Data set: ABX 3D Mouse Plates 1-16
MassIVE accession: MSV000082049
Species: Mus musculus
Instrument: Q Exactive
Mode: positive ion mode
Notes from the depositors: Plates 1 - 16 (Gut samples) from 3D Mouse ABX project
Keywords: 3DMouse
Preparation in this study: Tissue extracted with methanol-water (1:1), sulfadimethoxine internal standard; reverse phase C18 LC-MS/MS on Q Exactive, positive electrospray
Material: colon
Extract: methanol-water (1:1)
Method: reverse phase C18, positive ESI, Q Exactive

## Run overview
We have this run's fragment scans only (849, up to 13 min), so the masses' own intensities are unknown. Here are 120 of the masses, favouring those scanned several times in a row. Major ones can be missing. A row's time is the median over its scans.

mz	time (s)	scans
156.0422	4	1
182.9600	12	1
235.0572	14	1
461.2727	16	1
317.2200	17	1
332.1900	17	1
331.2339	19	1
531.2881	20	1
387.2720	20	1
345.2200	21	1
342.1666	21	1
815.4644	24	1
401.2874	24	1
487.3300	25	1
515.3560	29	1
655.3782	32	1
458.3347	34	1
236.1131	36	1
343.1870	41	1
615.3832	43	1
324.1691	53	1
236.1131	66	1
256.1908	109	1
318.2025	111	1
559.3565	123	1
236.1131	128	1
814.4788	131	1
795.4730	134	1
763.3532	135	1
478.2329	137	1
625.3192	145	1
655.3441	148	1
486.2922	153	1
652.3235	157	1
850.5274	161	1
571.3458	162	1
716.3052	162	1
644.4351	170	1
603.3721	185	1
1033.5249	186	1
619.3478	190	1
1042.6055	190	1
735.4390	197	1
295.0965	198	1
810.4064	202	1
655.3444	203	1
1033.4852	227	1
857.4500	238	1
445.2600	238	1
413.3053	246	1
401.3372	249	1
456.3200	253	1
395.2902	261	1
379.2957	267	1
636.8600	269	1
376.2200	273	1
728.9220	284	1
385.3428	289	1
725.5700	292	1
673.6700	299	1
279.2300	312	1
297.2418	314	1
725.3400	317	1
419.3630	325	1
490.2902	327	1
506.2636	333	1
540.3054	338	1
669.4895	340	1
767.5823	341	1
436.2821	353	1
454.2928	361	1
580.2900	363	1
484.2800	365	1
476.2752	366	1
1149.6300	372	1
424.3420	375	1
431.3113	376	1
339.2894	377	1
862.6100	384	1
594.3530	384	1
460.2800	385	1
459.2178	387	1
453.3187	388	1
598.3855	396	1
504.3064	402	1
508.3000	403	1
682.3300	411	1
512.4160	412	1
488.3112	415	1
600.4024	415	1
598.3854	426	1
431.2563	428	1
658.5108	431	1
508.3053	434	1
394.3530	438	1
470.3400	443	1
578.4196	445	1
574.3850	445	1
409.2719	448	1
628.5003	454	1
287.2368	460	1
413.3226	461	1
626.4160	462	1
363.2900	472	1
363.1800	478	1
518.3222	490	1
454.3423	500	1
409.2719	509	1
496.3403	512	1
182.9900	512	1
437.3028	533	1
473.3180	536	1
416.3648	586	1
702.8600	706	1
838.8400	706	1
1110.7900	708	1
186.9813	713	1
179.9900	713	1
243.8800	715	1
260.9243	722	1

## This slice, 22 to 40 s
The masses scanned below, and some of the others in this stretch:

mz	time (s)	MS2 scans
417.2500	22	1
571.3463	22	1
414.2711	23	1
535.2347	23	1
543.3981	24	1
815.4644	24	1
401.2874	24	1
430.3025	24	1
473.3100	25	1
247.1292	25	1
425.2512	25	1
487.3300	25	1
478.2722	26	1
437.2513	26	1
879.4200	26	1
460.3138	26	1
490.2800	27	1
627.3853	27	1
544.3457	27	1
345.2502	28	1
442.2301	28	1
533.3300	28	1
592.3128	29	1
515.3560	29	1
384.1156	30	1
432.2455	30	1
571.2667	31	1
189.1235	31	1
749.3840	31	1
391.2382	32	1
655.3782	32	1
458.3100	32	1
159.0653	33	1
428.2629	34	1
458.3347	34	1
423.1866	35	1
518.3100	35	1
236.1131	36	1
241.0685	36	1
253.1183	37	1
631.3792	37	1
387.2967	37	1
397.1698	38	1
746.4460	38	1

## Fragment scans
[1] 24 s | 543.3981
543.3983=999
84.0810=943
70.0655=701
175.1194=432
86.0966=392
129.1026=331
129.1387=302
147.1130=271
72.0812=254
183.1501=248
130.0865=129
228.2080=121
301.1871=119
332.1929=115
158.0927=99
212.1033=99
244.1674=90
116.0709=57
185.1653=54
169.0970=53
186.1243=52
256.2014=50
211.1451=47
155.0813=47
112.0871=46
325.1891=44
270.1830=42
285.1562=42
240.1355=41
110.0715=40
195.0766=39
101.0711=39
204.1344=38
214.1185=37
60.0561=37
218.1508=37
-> Tentative composition C25H51N8O5+.
Peak formulas, by exact mass: 70.0655: C4H8N+ | 72.0812: C4H10N+ | 84.0810: C5H10N+ | 86.0966: C5H12N+ | 101.0711: C4H9N2O+ | 110.0715: C5H8N3+ | 112.0871: C5H10N3+ | 116.0709: C5H10NO2+ | 129.1026: C6H13N2O+ | 129.1387: C7H17N2+ | 130.0865: C6H12NO2+ | 147.1130: C6H15N2O2+ | 155.0813: C7H11N2O2+ | 158.0927: C6H12N3O2+ | 169.0970: C8H13N2O2+ | 175.1194: C6H15N4O2+ | 183.1501: C10H19N2O+ | 185.1653: C10H21N2O+ | 186.1243: C8H16N3O2+ | 195.0766: C9H11N2O3+ | 211.1451: C11H19N2O2+ | 212.1033: C9H14N3O3+ | 228.2080: C12H26N3O+ | 240.1355: C11H18N3O3+ | 256.2014: C13H26N3O2+ | 285.1562: C12H21N4O4+ | 301.1871: C13H25N4O4+ | 332.1929: C13H26N5O5+ | 543.3983: precursor

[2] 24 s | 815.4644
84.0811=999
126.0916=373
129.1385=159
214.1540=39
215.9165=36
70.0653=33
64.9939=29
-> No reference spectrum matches. No confident formula. Fragments with one fitting formula: 129.1385 C7H17N2+, 126.0916 C7H12NO+, 84.0811 C5H10N+.

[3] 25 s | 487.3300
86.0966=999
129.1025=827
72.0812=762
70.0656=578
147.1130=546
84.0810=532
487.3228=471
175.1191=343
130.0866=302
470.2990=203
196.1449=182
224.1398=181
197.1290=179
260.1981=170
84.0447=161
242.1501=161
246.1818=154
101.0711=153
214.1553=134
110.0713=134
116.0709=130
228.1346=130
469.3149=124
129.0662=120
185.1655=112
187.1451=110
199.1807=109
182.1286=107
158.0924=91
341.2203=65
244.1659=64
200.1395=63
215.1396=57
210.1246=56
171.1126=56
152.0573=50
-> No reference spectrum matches. No confident formula. Fragments with one fitting formula: 158.0924 C6H12N3O2+, 147.1130 C6H15N2O2+, 130.0866 C6H12NO2+, 129.1025 C6H13N2O+, 129.0662 C5H9N2O2+, 116.0709 C5H10NO2+, 110.0713 C5H8N3+, 101.0711 C4H9N2O+, 86.0966 C5H12N+, 84.0810 C5H10N+, 84.0447 C4H6NO+, 72.0812 C4H10N+, 70.0656 C4H8N+.

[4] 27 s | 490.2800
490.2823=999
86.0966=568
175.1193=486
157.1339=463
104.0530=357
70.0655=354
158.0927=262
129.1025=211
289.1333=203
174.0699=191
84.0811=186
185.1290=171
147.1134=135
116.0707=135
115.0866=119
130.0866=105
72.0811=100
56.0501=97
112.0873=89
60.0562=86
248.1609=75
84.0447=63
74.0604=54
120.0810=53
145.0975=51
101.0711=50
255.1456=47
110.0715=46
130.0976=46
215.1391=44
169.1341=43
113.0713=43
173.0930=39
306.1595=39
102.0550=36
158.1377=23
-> Tentative composition C20H40N7O5S+.
Peak formulas, by exact mass: 56.0501: C3H6N+ | 70.0655: C4H8N+ | 72.0811: C4H10N+ | 74.0604: C3H8NO+ | 84.0447: C4H6NO+ | 84.0811: C5H10N+ | 86.0966: C5H12N+ | 101.0711: C4H9N2O+ | 102.0550: C4H8NO2+ | 104.0530: C4H10NS+ | 110.0715: C5H8N3+ | 112.0873: C5H10N3+ | 113.0713: C5H9N2O+ | 115.0866: C5H11N2O+ | 116.0707: C5H10NO2+ | 120.0810: C8H10N+ | 129.1025: C6H13N2O+ | 130.0866: C6H12NO2+ | 130.0976: C5H12N3O+ | 145.0975: C6H13N2O2+ | 147.1134: C6H15N2O2+ | 157.1339: C8H17N2O+ | 158.0927: C6H12N3O2+ | 169.1341: C9H17N2O+ | 173.0930: C7H13N2O3+ | 174.0699: C6H12N3OS+ | 175.1193: C6H15N4O2+ | 185.1290: C9H17N2O2+ | 215.1391: C10H19N2O3+ | 248.1609: C10H22N3O4+ | 255.1456: C11H19N4O3+ | 289.1333: C11H21N4O3S+ | 306.1595: C11H24N5O3S+ (C9H16N2O2 lost) | 490.2823: precursor

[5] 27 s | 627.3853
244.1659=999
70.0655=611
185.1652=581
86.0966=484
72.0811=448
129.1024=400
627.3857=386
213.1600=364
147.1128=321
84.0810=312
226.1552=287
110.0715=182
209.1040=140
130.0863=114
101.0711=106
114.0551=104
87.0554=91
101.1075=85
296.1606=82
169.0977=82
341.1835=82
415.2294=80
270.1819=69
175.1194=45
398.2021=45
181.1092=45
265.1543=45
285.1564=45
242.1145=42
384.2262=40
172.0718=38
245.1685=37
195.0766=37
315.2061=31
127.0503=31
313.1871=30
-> Likely formula C28H50N8O8 ([M+H]+, ion C28H51N8O8+).
Peak formulas, by exact mass: 70.0655: C4H8N+ | 72.0811: C4H10N+ | 84.0810: C5H10N+ | 86.0966: C5H12N+ | 87.0554: C3H7N2O+ | 101.0711: C4H9N2O+ | 101.1075: C5H13N2+ | 110.0715: C5H8N3+ | 114.0551: C5H8NO2+ | 129.1024: C6H13N2O+ | 130.0863: C6H12NO2+ | 147.1128: C6H15N2O2+ | 169.0977: C8H13N2O2+ | 175.1194: C6H15N4O2+ | 181.1092: C8H13N4O+ | 185.1652: C10H21N2O+ | 209.1040: C9H13N4O2+ | 213.1600: C11H21N2O2+ | 226.1552: C11H20N3O2+ | 244.1659: C11H22N3O3+ | 265.1543: C14H21N2O3+ | 270.1819: C13H24N3O3+ | 296.1606: C14H22N3O4+ | 415.2294: C17H31N6O6+ | 627.3857: precursor

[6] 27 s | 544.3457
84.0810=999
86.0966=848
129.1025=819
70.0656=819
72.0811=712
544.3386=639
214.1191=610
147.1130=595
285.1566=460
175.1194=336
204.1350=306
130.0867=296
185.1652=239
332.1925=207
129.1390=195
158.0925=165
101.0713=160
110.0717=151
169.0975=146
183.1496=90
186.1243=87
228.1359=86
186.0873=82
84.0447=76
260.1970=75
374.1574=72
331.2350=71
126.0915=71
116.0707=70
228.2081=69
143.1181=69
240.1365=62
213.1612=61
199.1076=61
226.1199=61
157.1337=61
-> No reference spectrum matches. No confident formula. Fragments with one fitting formula: 169.0975 C8H13N2O2+, 158.0925 C6H12N3O2+, 157.1337 C8H17N2O+, 147.1130 C6H15N2O2+, 143.1181 C7H15N2O+, 130.0867 C6H12NO2+, 129.1390 C7H17N2+, 129.1025 C6H13N2O+, 126.0915 C7H12NO+, 116.0707 C5H10NO2+, 110.0717 C5H8N3+, 101.0713 C4H9N2O+, 86.0966 C5H12N+, 84.0810 C5H10N+, 84.0447 C4H6NO+, 72.0811 C4H10N+, 70.0656 C4H8N+.

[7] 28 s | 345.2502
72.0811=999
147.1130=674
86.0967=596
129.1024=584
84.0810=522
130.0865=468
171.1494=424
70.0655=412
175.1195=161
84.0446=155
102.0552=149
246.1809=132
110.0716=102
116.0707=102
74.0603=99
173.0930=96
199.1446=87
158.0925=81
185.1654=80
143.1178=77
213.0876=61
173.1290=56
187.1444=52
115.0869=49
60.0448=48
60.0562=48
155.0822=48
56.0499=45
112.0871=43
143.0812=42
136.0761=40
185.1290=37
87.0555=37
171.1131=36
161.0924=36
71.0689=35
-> [M+H]+ of C16H32N4O4; a weak lead is valylvalyllysine, CC(C)C(N)C(=O)NC(C(=O)NC(CCCCN)C(=O)O)C(C)C or something close to it. Likely class: Polypeptides.
Peak formulas, by exact mass: 56.0499: C3H6N+ | 60.0448: C2H6NO+ | 70.0655: C4H8N+ | 72.0811: C4H10N+ | 74.0603: C3H8NO+ | 84.0446: C4H6NO+ | 84.0810: C5H10N+ | 86.0967: C5H12N+ | 102.0552: C4H8NO2+ | 110.0716: C5H8N3+ | 112.0871: C5H10N3+ | 115.0869: C5H11N2O+ | 116.0707: C5H10NO2+ | 129.1024: C6H13N2O+ | 130.0865: C6H12NO2+ | 136.0761: C8H10NO+ | 143.0812: C6H11N2O2+ | 143.1178: C7H15N2O+ | 147.1130: C6H15N2O2+ (C10H18N2O2 lost) | 155.0822: C7H11N2O2+ (C9H22N2O2 lost) | 158.0925: C6H12N3O2+ (C10H21NO2 lost) | 171.1494: C9H19N2O+ (C7H14N2O3 lost) | 173.0930: C7H13N2O3+ (C9H20N2O lost) | 173.1290: C8H17N2O2+ (C8H16N2O2 lost) | 175.1195: C6H15N4O2+ (C10H18O2 lost) | 185.1654: C10H21N2O+ (C6H12N2O3 lost) | 187.1444: C9H19N2O2+ (C7H14N2O2 lost) | 199.1446: C10H19N2O2+ (C6H14N2O2 lost) | 246.1809: C11H24N3O3+ (C5H9NO lost)

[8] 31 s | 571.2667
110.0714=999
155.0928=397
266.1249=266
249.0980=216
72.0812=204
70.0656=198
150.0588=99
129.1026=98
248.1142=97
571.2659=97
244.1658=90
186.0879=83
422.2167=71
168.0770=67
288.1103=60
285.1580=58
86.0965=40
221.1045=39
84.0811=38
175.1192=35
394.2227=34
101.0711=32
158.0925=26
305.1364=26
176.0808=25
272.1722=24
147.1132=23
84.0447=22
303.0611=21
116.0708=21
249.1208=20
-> Likely CSCCC(NC(=O)C(NC(=O)CNC(=O)C(CCC(N)=O)NC(=O)C(N)Cc1cnc[nH]1)C(C)C)C(=O)O or a close isomer (C23H38N8O7S, [M+H]+).
Peak formulas, by exact mass: 70.0656: C4H8N+ | 72.0812: C4H10N+ | 110.0714: C5H8N3+ | 129.1026: C6H13N2O+ | 150.0588: C5H12NO2S+ | 155.0928: C6H11N4O+ | 168.0770: C7H10N3O2+ | 186.0879: C7H12N3O3+ | 244.1658: C11H22N3O3+ | 266.1249: C11H16N5O3+ | 285.1580: C13H17N8+ | 571.2659: precursor

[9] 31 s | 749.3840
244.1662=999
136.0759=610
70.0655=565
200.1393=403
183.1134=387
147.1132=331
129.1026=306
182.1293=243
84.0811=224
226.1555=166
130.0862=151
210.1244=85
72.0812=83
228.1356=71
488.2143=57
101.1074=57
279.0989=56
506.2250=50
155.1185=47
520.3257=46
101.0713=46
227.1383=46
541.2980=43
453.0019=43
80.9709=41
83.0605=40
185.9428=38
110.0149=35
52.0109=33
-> Likely formula C34H52N8O11 ([M+H]+, ion C34H53N8O11+). Likely class: Polypeptides.
Peak formulas, by exact mass: 70.0655: C4H8N+ | 72.0812: C4H10N+ | 84.0811: C5H10N+ | 101.0713: C4H9N2O+ | 101.1074: C5H13N2+ | 129.1026: C6H13N2O+ | 130.0862: C6H12NO2+ | 136.0759: C8H10NO+ | 147.1132: C6H15N2O2+ | 155.1185: C8H15N2O+ | 182.1293: C9H16N3O+ | 183.1134: C9H15N2O2+ | 200.1393: C9H18N3O2+ | 210.1244: C10H16N3O2+ | 226.1555: C11H20N3O2+ | 244.1662: C11H22N3O3+ | 506.2250: C23H32N5O8+ | 541.2980: C24H41N6O8+

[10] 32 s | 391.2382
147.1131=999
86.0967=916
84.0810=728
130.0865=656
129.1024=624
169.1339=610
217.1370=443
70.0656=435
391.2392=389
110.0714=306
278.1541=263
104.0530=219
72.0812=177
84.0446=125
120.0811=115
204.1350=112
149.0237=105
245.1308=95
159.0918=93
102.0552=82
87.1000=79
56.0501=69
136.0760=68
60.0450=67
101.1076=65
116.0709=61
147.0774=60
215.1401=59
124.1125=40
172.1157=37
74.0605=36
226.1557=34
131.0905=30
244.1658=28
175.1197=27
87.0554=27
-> Likely formula C17H34N4O4S ([M+H]+, ion C17H35N4O4S+). Likely class: Polypeptides.
Possible structures for C17H34N4O4S [M+H]+ (probability): Leu-Met-Lys, CSCCC(NC(=O)C(N)CC(C)C)C(=O)NC(CCCCN)C(=O)O (15%) | isoleucylmethionyllysine, CCC(C)C(N)C(=O)NC(CCSC)C(=O)NC(CCCCN)C(=O)O (6%) | other (79%)
Peak formulas, by exact mass: 56.0501: C3H6N+ | 60.0450: C2H6NO+ | 70.0656: C4H8N+ | 72.0812: C4H10N+ | 84.0446: C4H6NO+ | 84.0810: C5H10N+ | 86.0967: C5H12N+ | 101.1076: C5H13N2+ | 102.0552: C4H8NO2+ | 104.0530: C4H10NS+ | 110.0714: C5H8N3+ | 116.0709: C5H10NO2+ | 120.0811: C8H10N+ | 129.1024: C6H13N2O+ | 130.0865: C6H12NO2+ | 136.0760: C8H10NO+ | 147.0774: C5H11N2O3+ | 147.1131: C6H15N2O2+ | 149.0237: C8H5O3+ | 159.0918: C10H11N2+ | 169.1339: C9H17N2O+ | 204.1350: C8H18N3O3+ (C9H17NOS lost) | 215.1401: C10H19N2O3+ (C7H16N2OS lost) | 217.1370: C10H21N2OS+ (C7H14N2O3 lost) | 278.1541: C11H24N3O3S+ (C6H11NO lost) | 391.2392: precursor

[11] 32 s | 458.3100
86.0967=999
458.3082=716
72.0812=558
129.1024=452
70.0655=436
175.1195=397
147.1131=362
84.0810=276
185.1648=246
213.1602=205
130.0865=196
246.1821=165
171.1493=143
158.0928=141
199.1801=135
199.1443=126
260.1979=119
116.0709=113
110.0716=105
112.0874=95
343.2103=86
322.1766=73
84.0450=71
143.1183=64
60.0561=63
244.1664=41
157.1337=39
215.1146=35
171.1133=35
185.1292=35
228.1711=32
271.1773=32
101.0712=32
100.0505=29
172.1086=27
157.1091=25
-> Likely formula C20H39N7O5 ([M+H]+, ion C20H40N7O5+). A better scan would help confirm this.
Peak formulas, by exact mass: 70.0655: C4H8N+ | 72.0812: C4H10N+ | 84.0450: C4H6NO+ | 84.0810: C5H10N+ | 86.0967: C5H12N+ | 110.0716: C5H8N3+ | 112.0874: C5H10N3+ | 116.0709: C5H10NO2+ | 129.1024: C6H13N2O+ | 130.0865: C6H12NO2+ | 143.1183: C7H15N2O+ | 147.1131: C6H15N2O2+ | 158.0928: C6H12N3O2+ | 171.1493: C9H19N2O+ | 175.1195: C6H15N4O2+ | 185.1648: C10H21N2O+ | 199.1443: C10H19N2O2+ | 199.1801: C11H23N2O+ | 213.1602: C11H21N2O2+ | 244.1664: C11H22N3O3+ | 246.1821: C11H24N3O3+ | 260.1979: C12H26N3O3+ (C8H14N4O2 lost) | 343.2103: C14H27N6O4+ (C6H13NO lost) | 458.3082: precursor

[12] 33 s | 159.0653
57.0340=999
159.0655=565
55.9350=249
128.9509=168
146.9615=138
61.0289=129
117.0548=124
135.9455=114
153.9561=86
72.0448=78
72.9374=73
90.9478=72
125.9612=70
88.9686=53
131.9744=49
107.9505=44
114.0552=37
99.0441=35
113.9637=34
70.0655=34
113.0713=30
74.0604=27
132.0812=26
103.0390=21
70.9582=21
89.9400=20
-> Tentative composition C7H11O4+. Possibly formed in the source.
Peak formulas, by exact mass: 57.0340: C3H5O+ (C4H6O3 lost) | 61.0289: C2H5O2+ (C5H6O2 lost) | 117.0548: C5H9O3+ (C2H2O lost) | 159.0655: precursor

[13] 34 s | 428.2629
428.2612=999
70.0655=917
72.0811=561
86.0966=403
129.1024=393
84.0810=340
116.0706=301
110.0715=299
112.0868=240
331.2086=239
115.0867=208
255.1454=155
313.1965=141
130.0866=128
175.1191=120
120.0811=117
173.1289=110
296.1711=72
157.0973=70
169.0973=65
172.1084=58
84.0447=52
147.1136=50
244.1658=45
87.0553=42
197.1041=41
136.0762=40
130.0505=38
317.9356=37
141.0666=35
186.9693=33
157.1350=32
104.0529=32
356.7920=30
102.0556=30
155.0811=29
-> Likely formula C18H33N7O5 ([M+H]+, ion C18H34N7O5+).
Possible structures for C18H33N7O5 [M+H]+ (probability): CC(C)C(N)C(=O)NCC(=O)NC(CCCNC(=N)N)C(=O)N1CCCC1C(=O)O (in silico) (10%) | other (90%)
Peak formulas, by exact mass: 70.0655: C4H8N+ | 72.0811: C4H10N+ | 84.0447: C4H6NO+ | 84.0810: C5H10N+ | 86.0966: C5H12N+ | 87.0553: C3H7N2O+ | 110.0715: C5H8N3+ | 112.0868: C5H10N3+ | 115.0867: C5H11N2O+ | 116.0706: C5H10NO2+ | 120.0811: C8H10N+ | 129.1024: C6H13N2O+ | 130.0505: C5H8NO3+ | 130.0866: C6H12NO2+ | 136.0762: C8H10NO+ | 147.1136: C6H15N2O2+ | 157.0973: C7H13N2O2+ | 169.0973: C8H13N2O2+ | 172.1084: C7H14N3O2+ | 173.1289: C8H17N2O2+ | 175.1191: C6H15N4O2+ | 197.1041: C8H13N4O2+ | 244.1658: C11H22N3O3+ (C7H12N4O2 lost) | 255.1454: C11H19N4O3+ (C7H15N3O2 lost) | 296.1711: C13H22N5O3+ (C5H12N2O2 lost) | 331.2086: C13H27N6O4+ (C5H7NO lost) | 428.2612: precursor

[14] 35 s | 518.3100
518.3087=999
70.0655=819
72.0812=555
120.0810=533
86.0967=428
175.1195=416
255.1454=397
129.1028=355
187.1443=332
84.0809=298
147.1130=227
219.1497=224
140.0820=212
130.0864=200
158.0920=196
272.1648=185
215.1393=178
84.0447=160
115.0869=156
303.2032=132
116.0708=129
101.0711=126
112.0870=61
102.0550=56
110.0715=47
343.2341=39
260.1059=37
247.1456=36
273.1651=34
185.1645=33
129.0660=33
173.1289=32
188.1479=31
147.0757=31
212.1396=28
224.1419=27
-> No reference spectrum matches. No confident formula. Fragments with one fitting formula: 158.0920 C6H12N3O2+, 147.1130 C6H15N2O2+, 140.0820 C6H10N3O+, 130.0864 C6H12NO2+, 129.1028 C6H13N2O+, 120.0810 C8H10N+, 116.0708 C5H10NO2+, 115.0869 C5H11N2O+, 112.0870 C5H10N3+, 110.0715 C5H8N3+, 102.0550 C4H8NO2+, 101.0711 C4H9N2O+, 86.0967 C5H12N+, 84.0809 C5H10N+, 84.0447 C4H6NO+, 72.0812 C4H10N+, 70.0655 C4H8N+.

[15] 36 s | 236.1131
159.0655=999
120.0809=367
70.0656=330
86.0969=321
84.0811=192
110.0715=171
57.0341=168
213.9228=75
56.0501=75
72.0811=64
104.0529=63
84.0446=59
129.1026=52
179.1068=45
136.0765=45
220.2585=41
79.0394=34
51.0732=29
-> Tentative composition C9H18NO6+.
Peak formulas, by exact mass: 57.0341: C3H5O+ (C6H13NO5 lost) | 159.0655: C7H11O4+ (C2H7NO2 lost)

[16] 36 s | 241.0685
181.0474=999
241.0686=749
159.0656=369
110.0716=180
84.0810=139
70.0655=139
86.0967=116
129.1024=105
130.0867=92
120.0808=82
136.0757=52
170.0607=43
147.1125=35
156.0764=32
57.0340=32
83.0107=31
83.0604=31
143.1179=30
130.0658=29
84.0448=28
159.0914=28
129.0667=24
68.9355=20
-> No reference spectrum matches. No confident formula. Precursor loses C2H4O2 to 181.0474. Fragments with one fitting formula: 159.0656 C7H11O4+, 136.0757 C8H10NO+, 120.0808 C8H10N+, 110.0716 C5H8N3+, 70.0655 C4H8N+.

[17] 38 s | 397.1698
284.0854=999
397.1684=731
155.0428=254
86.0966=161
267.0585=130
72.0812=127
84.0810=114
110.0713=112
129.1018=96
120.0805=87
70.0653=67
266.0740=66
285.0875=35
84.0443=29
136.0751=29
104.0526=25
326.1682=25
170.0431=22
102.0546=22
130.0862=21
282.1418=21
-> Tentative composition C15H26N4NaO7+.
Peak formulas, by exact mass: 70.0653: C4H8N+ | 72.0812: C4H10N+ | 84.0810: C5H10N+ | 86.0966: C5H12N+ | 110.0713: C5H8N3+ | 120.0805: C8H10N+ | 129.1018: C6H13N2O+ | 155.0428: C4H8N2NaO3+ | 267.0585: C9H12N2NaO6+ (C6H14N2O lost) | 284.0854: C9H15N3NaO6+ (C6H11NO lost) | 397.1684: precursor

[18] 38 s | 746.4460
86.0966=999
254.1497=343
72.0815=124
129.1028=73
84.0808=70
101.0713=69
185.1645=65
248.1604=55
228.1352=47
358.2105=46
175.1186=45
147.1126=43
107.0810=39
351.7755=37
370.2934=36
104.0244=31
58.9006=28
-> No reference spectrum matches. No confident formula. Fragments with one fitting formula: 129.1028 C6H13N2O+, 101.0713 C4H9N2O+, 86.0966 C5H12N+, 84.0808 C5H10N+, 72.0815 C4H10N+.

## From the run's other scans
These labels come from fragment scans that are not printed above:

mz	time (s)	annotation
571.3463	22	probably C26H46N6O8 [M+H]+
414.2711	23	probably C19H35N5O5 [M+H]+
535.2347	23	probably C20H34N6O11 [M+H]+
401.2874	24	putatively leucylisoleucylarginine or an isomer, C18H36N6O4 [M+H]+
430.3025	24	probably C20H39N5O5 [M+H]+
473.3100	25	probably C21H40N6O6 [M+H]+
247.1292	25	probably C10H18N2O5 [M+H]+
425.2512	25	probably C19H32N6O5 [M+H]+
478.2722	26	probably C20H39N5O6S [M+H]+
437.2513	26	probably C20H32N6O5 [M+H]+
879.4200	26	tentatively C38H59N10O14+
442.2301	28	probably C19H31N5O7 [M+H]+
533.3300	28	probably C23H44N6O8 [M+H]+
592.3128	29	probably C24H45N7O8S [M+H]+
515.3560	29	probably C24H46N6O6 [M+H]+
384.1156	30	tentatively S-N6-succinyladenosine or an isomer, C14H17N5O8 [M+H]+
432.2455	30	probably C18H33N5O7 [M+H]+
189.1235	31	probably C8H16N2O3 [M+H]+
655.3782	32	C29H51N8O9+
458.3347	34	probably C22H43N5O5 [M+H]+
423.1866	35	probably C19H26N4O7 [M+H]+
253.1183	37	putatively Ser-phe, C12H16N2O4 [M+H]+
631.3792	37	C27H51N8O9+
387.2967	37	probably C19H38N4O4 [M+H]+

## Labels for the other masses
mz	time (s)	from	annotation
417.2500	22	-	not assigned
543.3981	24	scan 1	tentatively C25H51N8O5+
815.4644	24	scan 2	not assigned
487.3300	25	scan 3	not assigned
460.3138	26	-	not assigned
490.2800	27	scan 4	tentatively C20H40N7O5S+
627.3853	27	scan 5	probably C28H50N8O8 [M+H]+
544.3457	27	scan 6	not assigned
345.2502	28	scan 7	tentatively valylvalyllysine or an isomer, C16H32N4O4 [M+H]+
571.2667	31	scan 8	likely CSCCC(NC(=O)C(NC(=O)CNC(=O)C(CCC(N)=O)NC(=O)C(N)Cc1cnc[nH]1)C(C)C)C(=O)O or an isomer, C23H38N8O7S [M+H]+
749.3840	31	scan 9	probably C34H52N8O11 [M+H]+
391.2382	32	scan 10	probably C17H34N4O4S [M+H]+
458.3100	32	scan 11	probably C20H39N7O5 [M+H]+
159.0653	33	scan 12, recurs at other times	tentatively C7H11O4+ (perhaps background, or a peak's tail)
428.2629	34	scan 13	probably C18H33N7O5 [M+H]+
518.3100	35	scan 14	not assigned
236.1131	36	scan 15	tentatively C9H18NO6+
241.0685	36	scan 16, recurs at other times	not assigned (perhaps background, or a peak's tail)
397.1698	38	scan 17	tentatively C15H26N4NaO7+
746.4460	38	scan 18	not assigned